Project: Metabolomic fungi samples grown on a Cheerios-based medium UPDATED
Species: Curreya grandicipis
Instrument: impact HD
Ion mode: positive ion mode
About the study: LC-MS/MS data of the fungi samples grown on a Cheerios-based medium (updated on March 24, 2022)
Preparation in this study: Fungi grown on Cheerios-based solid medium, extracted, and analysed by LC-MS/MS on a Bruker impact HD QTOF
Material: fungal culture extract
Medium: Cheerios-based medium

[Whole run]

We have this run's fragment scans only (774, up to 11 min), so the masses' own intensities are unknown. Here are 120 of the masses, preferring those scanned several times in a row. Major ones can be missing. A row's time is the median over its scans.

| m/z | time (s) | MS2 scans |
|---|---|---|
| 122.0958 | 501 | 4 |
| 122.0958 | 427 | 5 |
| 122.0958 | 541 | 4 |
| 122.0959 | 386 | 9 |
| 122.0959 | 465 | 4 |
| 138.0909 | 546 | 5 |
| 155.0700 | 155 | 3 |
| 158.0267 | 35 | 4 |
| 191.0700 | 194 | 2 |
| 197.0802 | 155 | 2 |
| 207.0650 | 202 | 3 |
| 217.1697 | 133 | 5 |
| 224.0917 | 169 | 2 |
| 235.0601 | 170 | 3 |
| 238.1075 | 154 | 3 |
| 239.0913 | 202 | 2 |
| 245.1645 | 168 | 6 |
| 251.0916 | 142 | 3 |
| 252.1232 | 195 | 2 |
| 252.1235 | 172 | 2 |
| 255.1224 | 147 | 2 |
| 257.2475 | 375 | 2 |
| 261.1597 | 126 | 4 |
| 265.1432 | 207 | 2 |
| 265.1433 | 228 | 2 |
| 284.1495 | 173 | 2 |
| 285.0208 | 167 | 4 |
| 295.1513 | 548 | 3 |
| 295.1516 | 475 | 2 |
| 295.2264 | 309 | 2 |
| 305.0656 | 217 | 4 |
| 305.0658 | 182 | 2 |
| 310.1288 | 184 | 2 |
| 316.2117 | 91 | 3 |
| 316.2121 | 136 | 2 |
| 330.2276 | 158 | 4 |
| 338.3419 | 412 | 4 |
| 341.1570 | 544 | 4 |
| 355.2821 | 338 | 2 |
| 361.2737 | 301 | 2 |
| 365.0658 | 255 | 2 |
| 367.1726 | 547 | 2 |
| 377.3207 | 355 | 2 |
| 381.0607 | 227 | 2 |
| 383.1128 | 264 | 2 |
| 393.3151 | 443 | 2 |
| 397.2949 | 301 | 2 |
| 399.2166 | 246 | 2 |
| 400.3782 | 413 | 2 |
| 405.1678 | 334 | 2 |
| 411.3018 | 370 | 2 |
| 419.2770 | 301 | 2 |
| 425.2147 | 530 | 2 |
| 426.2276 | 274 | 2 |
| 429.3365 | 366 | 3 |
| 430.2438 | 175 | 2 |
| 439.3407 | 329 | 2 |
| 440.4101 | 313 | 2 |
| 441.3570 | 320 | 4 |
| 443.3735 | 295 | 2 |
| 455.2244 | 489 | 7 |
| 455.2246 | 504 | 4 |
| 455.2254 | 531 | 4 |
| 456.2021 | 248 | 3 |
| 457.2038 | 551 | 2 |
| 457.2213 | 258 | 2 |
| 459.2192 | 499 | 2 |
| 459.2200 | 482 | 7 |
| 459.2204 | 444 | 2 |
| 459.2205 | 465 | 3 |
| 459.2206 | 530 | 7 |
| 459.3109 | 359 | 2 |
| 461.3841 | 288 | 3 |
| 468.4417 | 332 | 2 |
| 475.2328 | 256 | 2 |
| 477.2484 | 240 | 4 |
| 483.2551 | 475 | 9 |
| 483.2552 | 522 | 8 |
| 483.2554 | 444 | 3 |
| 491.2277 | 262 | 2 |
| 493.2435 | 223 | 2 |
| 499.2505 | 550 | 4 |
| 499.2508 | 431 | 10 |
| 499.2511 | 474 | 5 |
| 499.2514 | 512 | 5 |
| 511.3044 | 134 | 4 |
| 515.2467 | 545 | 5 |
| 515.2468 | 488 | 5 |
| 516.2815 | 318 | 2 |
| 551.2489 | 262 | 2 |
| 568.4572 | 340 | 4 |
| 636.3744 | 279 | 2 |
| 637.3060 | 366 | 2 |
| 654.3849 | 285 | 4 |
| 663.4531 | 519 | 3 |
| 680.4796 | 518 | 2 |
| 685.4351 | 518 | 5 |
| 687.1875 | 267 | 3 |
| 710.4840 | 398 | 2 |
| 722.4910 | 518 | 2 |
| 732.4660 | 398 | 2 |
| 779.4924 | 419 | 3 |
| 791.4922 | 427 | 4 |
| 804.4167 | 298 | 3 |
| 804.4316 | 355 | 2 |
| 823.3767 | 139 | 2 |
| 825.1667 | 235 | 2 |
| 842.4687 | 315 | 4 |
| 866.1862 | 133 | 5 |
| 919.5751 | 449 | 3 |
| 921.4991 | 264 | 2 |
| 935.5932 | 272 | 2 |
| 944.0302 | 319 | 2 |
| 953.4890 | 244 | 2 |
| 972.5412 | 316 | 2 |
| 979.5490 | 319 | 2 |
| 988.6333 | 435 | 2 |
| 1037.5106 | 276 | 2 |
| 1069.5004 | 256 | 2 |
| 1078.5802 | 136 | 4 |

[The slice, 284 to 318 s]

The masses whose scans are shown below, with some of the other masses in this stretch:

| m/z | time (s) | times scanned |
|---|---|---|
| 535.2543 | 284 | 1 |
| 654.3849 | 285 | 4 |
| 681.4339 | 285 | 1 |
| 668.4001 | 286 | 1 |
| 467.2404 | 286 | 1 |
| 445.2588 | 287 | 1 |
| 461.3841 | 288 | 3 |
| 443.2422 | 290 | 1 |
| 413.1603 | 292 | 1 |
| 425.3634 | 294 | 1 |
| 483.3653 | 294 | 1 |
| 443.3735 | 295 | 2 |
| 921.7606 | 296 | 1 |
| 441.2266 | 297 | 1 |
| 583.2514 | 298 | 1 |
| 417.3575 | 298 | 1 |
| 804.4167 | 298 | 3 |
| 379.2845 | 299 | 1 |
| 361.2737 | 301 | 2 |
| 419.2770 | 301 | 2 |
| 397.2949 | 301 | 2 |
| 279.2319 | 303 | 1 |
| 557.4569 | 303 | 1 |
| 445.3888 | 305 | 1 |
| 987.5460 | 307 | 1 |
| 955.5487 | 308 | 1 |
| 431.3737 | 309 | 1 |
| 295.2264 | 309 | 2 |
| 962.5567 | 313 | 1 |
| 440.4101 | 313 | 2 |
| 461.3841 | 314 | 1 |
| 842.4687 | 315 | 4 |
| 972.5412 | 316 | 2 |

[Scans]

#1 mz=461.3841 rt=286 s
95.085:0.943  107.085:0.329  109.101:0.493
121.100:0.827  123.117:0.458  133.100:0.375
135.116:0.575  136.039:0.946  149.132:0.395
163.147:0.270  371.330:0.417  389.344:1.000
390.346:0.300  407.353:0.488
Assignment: Likely formula C26H52O6 ([M+H]+, ion C26H53O6+). Estimated probability 0.88.
Candidates for C26H52O6 [M+H]+, with the chance of each: 0.11 2,16,17,21-tetrahydroxyhexacosanoic acid, CCCCCC(O)CCCC(O)C(O)CCCCCCCCCCCCCC(O)C(=O)O; 0.03 [1,2,2,3,3-pentakis(hydroxymethyl)cycloicosyl]methanol, OCC1(CO)CCCCCCCCCCCCCCCCCC(CO)(CO)C1(CO)CO; 0.86 none of these
Peak assignments: 95.085 = C7H11+; 107.085 = C8H11+; 109.101 = C8H13+; 121.100 = C9H13+; 123.117 = C9H15+; 133.100 = C10H13+; 135.116 = C10H15+; 149.132 = C11H17+; 163.147 = C12H19+; 371.330 = C26H43O+

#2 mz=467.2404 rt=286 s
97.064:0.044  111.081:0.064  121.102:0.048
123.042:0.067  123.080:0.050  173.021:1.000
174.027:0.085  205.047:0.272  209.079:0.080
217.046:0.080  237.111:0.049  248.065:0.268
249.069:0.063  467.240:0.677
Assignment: Tentative composition C26H36NaO6+. This ion alone may not settle the call. Estimated probability 0.81.
Peak assignments: 97.064 = C6H9O+; 173.021 = C8H6NaO3+; 205.047 = C9H10NaO4+; 217.046 = C10H10NaO4+; 237.111 = C13H17O4+; 248.065 = C11H13NaO5+•; 467.240 = precursor

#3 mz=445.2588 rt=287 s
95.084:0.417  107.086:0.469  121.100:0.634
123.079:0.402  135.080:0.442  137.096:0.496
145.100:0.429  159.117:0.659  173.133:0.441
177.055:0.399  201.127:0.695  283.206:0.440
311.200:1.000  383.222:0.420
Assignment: Tentative composition C26H37O6+. Estimated probability 0.83.
Peak assignments: 95.084 = C7H11+; 107.086 = C8H11+; 121.100 = C9H13+; 135.080 = C9H11O+; 137.096 = C9H13O+; 145.100 = C11H13+; 173.133 = C13H17+; 177.055 = C10H9O3+; 201.127 = C14H17O+; 311.200 = C21H27O2+

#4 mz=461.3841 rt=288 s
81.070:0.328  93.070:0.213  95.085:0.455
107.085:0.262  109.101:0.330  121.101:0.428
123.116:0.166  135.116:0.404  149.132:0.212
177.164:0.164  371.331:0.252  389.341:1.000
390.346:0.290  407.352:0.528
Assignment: Likely formula C26H52O6 ([M+H]+, ion C26H53O6+). Estimated probability 0.90.
Candidates for C26H52O6 [M+H]+, with the chance of each: 0.11 2,16,17,21-tetrahydroxyhexacosanoic acid, CCCCCC(O)CCCC(O)C(O)CCCCCCCCCCCCCC(O)C(=O)O; 0.03 [1,2,2,3,3-pentakis(hydroxymethyl)cycloicosyl]methanol, OCC1(CO)CCCCCCCCCCCCCCCCCC(CO)(CO)C1(CO)CO; 0.86 none of these
Peak assignments: 81.070 = C6H9+; 93.070 = C7H9+; 95.085 = C7H11+; 107.085 = C8H11+; 109.101 = C8H13+; 121.101 = C9H13+; 123.116 = C9H15+; 135.116 = C10H15+; 149.132 = C11H17+; 177.164 = C13H21+; 389.341 = C26H45O2+

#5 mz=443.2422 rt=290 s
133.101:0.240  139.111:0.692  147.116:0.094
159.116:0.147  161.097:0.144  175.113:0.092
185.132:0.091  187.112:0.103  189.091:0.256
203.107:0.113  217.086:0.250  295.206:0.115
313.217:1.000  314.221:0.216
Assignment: Small ions: 159.116 C12H15+, 147.116 C11H15+, 139.111 C9H15O+, 133.101 C10H13+. Formula: undetermined. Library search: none.

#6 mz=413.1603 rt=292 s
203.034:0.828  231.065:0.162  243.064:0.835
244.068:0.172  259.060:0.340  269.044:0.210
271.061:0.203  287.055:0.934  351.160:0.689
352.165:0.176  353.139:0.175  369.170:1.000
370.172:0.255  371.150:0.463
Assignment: Precursor loses CO2 to 369.170, C2H4O2 to 353.139. Formula: undetermined. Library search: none.

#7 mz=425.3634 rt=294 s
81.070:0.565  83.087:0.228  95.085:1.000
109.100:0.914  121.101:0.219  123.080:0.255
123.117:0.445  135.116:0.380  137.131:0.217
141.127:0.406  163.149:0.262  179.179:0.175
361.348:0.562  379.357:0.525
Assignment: Tentative composition C26H49O4+. Estimated probability 0.73.
Peak assignments: 81.070 = C6H9+; 95.085 = C7H11+; 109.100 = C8H13+; 121.101 = C9H13+; 123.117 = C9H15+; 135.116 = C10H15+; 137.131 = C10H17+; 141.127 = C9H17O+; 179.179 = C13H23+; 379.357 = C25H47O2+

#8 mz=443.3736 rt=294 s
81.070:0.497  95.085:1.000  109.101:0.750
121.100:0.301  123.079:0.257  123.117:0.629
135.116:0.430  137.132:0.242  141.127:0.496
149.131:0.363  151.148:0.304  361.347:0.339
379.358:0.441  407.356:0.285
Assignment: Tentative composition C26H51O5+. This ion alone may not settle the call. Estimated probability 0.82.
Peak assignments: 81.070 = C6H9+; 95.085 = C7H11+; 109.101 = C8H13+; 121.100 = C9H13+; 123.117 = C9H15+; 135.116 = C10H15+; 137.132 = C10H17+; 141.127 = C9H17O+; 151.148 = C11H19+; 361.347 = C25H45O+

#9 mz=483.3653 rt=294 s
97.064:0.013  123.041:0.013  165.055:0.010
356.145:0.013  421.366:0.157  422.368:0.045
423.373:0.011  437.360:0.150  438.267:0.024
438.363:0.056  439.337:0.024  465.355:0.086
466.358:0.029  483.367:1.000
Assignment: Likely formula C26H52O6 ([M+Na]+, ion C26H52NaO6+).

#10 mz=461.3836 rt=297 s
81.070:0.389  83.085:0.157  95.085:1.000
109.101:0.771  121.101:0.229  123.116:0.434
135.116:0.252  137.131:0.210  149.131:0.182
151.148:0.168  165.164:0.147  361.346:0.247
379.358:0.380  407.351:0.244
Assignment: Tentative composition C26H53O6+. A better scan would help confirm this. Estimated probability 0.68.
Peak assignments: 81.070 = C6H9+; 83.085 = C6H11+; 95.085 = C7H11+; 109.101 = C8H13+; 121.101 = C9H13+; 123.116 = C9H15+; 135.116 = C10H15+; 137.131 = C10H17+; 149.131 = C11H17+; 151.148 = C11H19+; 165.164 = C12H21+; 361.346 = C25H45O+; 407.351 = C26H47O3+

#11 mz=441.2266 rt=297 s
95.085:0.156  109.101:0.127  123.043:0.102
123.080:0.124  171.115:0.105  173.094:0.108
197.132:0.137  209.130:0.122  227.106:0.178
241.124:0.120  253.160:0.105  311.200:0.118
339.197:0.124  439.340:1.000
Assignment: Tentative composition C26H33O6+.

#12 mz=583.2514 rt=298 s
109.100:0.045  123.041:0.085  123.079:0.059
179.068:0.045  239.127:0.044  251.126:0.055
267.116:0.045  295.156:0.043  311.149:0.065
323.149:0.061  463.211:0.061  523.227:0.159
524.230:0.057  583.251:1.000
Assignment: Tentative composition C30H40NaO10+. Estimated probability 0.83.
Candidates for C30H40O10 [M+Na]+, with the chance of each: 0.14 CC(=O)OC1CC(=O)OC(C)(C)C2CC(OC(C)=O)C3(C)C(C(O)C(O)C4(C)C(c5ccoc5)CC5OC543)C12C; 0.86 none of these
Peak assignments: 109.100 = C8H13+; 239.127 = C13H19O4+; 251.126 = C14H19O4+; 267.116 = C21H15+; 323.149 = C17H23O6+; 463.211 = C28H31O6+; 523.227 = C28H36NaO8+; 583.251 = precursor

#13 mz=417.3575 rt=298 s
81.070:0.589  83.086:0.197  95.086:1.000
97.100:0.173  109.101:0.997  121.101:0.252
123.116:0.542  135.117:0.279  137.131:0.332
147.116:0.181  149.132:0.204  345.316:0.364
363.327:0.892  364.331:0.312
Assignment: Likely formula C24H48O5 ([M+H]+, ion C24H49O5+). Estimated probability 0.79.
Peak assignments: 81.070 = C6H9+; 83.086 = C6H11+; 95.086 = C7H11+; 97.100 = C7H13+; 109.101 = C8H13+; 121.101 = C9H13+; 123.116 = C9H15+; 135.117 = C10H15+; 137.131 = C10H17+; 147.116 = C11H15+; 149.132 = C11H17+

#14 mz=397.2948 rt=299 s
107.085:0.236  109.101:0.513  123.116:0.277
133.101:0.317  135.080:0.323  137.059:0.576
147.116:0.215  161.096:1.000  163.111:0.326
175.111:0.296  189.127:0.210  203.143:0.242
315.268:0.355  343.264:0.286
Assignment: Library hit: Radiclonic acid; C23H40O5; [M+H]+; CCC(C)CC(C)CC(CO)CC(C)C=C(C)C=C(CC(C)C(=O)O)C(=O)O. Branching and double-bond position are not determined by this spectrum.
Peak assignments: 107.085 = C8H11+; 109.101 = C8H13+; 123.116 = C9H15+; 133.101 = C10H13+; 135.080 = C9H11O+; 137.059 = C8H9O2+; 147.116 = C11H15+; 161.096 = C11H13O+; 163.111 = C11H15O+; 175.111 = C12H15O+; 189.127 = C13H17O+; 203.143 = C14H19O+; 315.268 = C22H35O+

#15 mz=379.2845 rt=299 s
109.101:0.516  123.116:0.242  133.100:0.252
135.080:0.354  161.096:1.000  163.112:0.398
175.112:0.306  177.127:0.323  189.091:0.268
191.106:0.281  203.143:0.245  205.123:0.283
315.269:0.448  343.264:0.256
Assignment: Elutes with scan 14, and the two masses fit one molecule, C23H40O5, as [M+H]+ there and [M+H-H2O]+ here. So this ion is probably C23H39O4+.
Peak assignments: 109.101 = C8H13+; 123.116 = C9H15+; 133.100 = C10H13+; 135.080 = C9H11O+; 161.096 = C11H13O+; 163.112 = C11H15O+; 175.112 = C12H15O+; 177.127 = C12H17O+; 189.091 = C12H13O2+; 191.106 = C12H15O2+; 203.143 = C14H19O+; 205.123 = C13H17O2+

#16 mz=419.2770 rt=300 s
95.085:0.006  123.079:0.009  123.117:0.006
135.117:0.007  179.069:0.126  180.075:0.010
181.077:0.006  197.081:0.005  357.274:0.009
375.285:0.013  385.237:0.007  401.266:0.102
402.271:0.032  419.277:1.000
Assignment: Elutes with scan 14, and together they fit one molecule, C23H40O5, as [M+H]+ there and [M+Na]+ here. That would make the ion C23H40NaO5+.
Peak assignments: 95.085 = C7H11+; 123.117 = C9H15+; 135.117 = C10H15+; 179.069 = C10H11O3+; 357.274 = C22H38NaO2+; 375.285 = C22H40NaO3+; 401.266 = C23H38NaO4+; 419.277 = precursor

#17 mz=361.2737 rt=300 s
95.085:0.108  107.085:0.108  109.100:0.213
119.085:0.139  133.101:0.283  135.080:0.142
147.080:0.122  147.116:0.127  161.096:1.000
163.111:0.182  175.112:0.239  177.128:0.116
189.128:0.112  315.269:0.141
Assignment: Appears at about the same time as scan 14, and together they fit one molecule, C23H40O5, as [M+H]+ there and [M+H-2H2O]+ here. The ion is then C23H37O3+.
Peak assignments: 95.085 = C7H11+; 107.085 = C8H11+; 109.100 = C8H13+; 119.085 = C9H11+; 133.101 = C10H13+; 135.080 = C9H11O+; 147.080 = C10H11O+; 147.116 = C11H15+; 161.096 = C11H13O+; 163.111 = C11H15O+; 175.112 = C12H15O+; 177.128 = C12H17O+

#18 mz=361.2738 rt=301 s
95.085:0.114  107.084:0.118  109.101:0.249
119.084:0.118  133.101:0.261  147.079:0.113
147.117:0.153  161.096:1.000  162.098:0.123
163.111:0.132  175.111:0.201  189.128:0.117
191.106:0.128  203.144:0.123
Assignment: Comes out with scan 14, and the two masses fit one molecule, C23H40O5, as [M+H]+ there and [M+H-2H2O]+ here. That would make the ion C23H37O3+.
Peak assignments: 95.085 = C7H11+; 107.084 = C8H11+; 109.101 = C8H13+; 119.084 = C9H11+; 133.101 = C10H13+; 147.117 = C11H15+; 161.096 = C11H13O+; 163.111 = C11H15O+; 175.111 = C12H15O+; 191.106 = C12H15O2+

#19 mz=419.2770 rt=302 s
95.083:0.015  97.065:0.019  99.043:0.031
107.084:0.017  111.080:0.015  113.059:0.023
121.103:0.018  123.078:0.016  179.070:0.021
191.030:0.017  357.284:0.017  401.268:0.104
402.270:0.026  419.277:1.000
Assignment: Appears at about the same time as scan 14, and the two masses fit one molecule, C23H40O5, as [M+H]+ there and [M+Na]+ here. Going by this scan only: Small ions: 111.080 C7H11O+, 97.065 C6H9O+. Formula: undetermined. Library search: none.

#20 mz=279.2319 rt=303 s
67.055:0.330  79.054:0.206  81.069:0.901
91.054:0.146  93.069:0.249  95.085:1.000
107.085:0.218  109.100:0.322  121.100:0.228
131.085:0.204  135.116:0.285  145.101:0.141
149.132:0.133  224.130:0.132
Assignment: Ion formula C18H31O2+; adduct and structure open. Estimated probability 1.00.
Peak assignments: 67.055 = C5H7+; 79.054 = C6H7+; 81.069 = C6H9+; 91.054 = C7H7+; 93.069 = C7H9+; 95.085 = C7H11+; 107.085 = C8H11+; 109.100 = C8H13+; 121.100 = C9H13+; 131.085 = C10H11+; 135.116 = C10H15+; 145.101 = C11H13+; 149.132 = C11H17+

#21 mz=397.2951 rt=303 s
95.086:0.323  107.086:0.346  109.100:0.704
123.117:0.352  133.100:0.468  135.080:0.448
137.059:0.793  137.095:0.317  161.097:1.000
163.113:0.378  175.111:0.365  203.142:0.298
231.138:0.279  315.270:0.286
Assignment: [M+H]+ of C23H40O5; a weak lead is Radiclonic acid, CCC(C)CC(C)CC(CO)CC(C)C=C(C)C=C(CC(C)C(=O)O)C(=O)O or something close to it. Estimated probability 0.52.
Candidates for C23H40O5 [M+H]+, with the chance of each: 0.41 Radiclonic acid, CCC(C)CC(C)CC(CO)CC(C)C=C(C)C=C(CC(C)C(=O)O)C(=O)O; 0.59 none of these
Peak assignments: 107.086 = C8H11+; 109.100 = C8H13+; 123.117 = C9H15+; 133.100 = C10H13+; 135.080 = C9H11O+; 137.059 = C8H9O2+; 137.095 = C9H13O+; 161.097 = C11H13O+; 175.111 = C12H15O+; 203.142 = C14H19O+

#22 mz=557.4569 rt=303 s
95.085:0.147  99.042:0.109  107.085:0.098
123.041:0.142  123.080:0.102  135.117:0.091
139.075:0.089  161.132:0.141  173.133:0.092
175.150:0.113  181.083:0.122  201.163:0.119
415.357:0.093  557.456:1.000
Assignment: Tentative composition C36H61O4+. Estimated probability 0.83.
Peak assignments: 95.085 = C7H11+; 107.085 = C8H11+; 139.075 = C8H11O2+; 161.132 = C12H17+; 173.133 = C13H17+; 201.163 = C15H21+; 415.357 = C28H47O2+; 557.456 = precursor

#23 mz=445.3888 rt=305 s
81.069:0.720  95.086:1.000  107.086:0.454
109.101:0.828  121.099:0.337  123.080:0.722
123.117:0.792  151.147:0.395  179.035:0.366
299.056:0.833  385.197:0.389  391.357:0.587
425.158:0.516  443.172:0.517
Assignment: Tentative composition C26H53O5+.

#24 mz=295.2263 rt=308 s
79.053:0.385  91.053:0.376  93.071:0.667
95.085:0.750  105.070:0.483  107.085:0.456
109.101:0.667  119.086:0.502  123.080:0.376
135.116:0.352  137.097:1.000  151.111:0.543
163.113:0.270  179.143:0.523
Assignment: Ion formula C18H31O3+; adduct and structure open. Estimated probability 1.00.
Peak assignments: 79.053 = C6H7+; 91.053 = C7H7+; 93.071 = C7H9+; 95.085 = C7H11+; 105.070 = C8H9+; 107.085 = C8H11+; 109.101 = C8H13+; 119.086 = C9H11+; 135.116 = C10H15+; 151.111 = C10H15O+; 179.143 = C12H19O+

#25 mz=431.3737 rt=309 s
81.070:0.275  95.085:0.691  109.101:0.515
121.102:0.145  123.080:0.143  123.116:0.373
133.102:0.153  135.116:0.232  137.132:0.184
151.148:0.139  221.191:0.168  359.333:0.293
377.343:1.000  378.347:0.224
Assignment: Small ions: 151.148 C11H19+, 137.132 C10H17+, 135.116 C10H15+, 123.116 C9H15+, 109.101 C8H13+, 95.085 C7H11+, 81.070 C6H9+. Formula: undetermined. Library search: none.

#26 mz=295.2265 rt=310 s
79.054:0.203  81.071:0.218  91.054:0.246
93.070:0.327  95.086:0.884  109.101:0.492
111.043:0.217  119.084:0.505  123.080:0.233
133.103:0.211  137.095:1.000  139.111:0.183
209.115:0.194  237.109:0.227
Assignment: Ion formula C18H31O3+; adduct and structure open. Estimated probability 1.00.
Peak assignments: 79.054 = C6H7+; 91.054 = C7H7+; 93.070 = C7H9+; 95.086 = C7H11+; 109.101 = C8H13+; 111.043 = C6H7O2+; 137.095 = C9H13O+; 139.111 = C9H15O+

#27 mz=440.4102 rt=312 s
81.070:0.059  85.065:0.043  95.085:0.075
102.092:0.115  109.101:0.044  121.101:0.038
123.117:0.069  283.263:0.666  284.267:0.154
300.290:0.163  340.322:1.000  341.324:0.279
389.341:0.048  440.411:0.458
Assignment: Likely formula C27H53NO3 ([M+H]+, ion C27H54NO3+).

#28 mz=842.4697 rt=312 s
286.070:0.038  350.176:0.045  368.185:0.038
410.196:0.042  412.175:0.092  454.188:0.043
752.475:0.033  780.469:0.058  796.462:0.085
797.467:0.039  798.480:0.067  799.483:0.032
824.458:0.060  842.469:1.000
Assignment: Precursor loses H2O to 824.458, CO2 to 798.480, CH2O2 to 796.462. Formula: undetermined. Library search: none.

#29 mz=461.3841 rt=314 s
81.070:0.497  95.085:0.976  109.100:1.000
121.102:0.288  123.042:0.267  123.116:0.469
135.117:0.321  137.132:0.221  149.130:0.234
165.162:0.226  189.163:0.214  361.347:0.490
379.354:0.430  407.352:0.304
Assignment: Precursor loses 3 H2O to 407.352. Ranked ion formulas (unconfirmed): C26H53O6+, score 0.56. The first would be C26H52O6 as [M+H]+. If C26H53O6+: assigned ions: 407.352 C26H47O3+, 379.354 C25H47O2+, 189.163 C14H21+, 165.162 C12H21+, 137.132 C10H17+, 135.117 C10H15+, 123.116 C9H15+, 121.102 C9H13+, 109.100 C8H13+, 95.085 C7H11+, 81.070 C6H9+. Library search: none.

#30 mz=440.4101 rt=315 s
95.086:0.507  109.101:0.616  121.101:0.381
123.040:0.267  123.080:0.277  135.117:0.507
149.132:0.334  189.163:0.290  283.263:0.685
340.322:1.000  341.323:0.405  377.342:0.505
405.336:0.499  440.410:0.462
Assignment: Tentative composition C27H54NO3+.

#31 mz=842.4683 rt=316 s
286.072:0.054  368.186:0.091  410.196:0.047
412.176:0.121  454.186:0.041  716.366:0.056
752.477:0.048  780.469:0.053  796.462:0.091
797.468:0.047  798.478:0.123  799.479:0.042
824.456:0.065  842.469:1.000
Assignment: Precursor loses H2O to 824.456, CO2 to 798.478, CH2O2 to 796.462. Formula: undetermined. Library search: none.

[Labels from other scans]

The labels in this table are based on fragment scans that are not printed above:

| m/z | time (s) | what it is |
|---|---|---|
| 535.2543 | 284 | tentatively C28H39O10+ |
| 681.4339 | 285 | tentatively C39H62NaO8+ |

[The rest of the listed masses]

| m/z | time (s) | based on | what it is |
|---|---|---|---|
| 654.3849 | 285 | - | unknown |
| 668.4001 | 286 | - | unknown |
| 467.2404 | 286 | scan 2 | tentatively C26H36NaO6+ |
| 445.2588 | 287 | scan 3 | tentatively C26H37O6+ |
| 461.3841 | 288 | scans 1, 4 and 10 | probably C26H52O6 [M+H]+ |
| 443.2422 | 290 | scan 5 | unknown |
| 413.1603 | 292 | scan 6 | unknown |
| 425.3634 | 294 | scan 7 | tentatively C26H49O4+ |
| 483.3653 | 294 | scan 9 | probably C26H52O6 [M+Na]+ |
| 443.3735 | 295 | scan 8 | tentatively C26H51O5+ |
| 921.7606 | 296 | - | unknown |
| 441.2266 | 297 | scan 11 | tentatively C26H33O6+ |
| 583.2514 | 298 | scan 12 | tentatively C30H40NaO10+ |
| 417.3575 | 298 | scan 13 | probably C24H48O5 [M+H]+ |
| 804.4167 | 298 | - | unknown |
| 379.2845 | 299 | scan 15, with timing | probably [M+H-H2O]+ of the molecule that gives 397.2949 (putatively Radiclonic acid or an isomer) |
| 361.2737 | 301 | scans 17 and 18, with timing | probably [M+H-2H2O]+ of the molecule that gives 397.2949 (putatively Radiclonic acid or an isomer) |
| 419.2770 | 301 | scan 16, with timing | probably [M+Na]+ of the molecule that gives 397.2949 (putatively Radiclonic acid or an isomer) |
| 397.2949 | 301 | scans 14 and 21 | putatively Radiclonic acid or an isomer, C23H40O5 [M+H]+ |
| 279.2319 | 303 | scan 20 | C18H31O2+ |
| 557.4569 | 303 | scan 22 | tentatively C36H61O4+ |
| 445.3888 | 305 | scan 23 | tentatively C26H53O5+ |
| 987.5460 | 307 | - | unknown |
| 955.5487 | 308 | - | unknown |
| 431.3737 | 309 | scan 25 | unknown |
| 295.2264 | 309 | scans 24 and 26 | C18H31O3+ |
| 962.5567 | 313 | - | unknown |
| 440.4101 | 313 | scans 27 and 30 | probably C27H53NO3 [M+H]+ |
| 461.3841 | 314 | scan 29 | unknown |
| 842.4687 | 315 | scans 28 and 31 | unknown |
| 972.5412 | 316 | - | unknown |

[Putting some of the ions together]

- At 301 s, 4 masses probably come from one molecule, putatively Radiclonic acid or an isomer (C23H40O5): 397.2949 [M+H]+, 419.2770 [M+Na]+, 379.2845 [M+H-H2O]+ and 361.2737 [M+H-2H2O]+.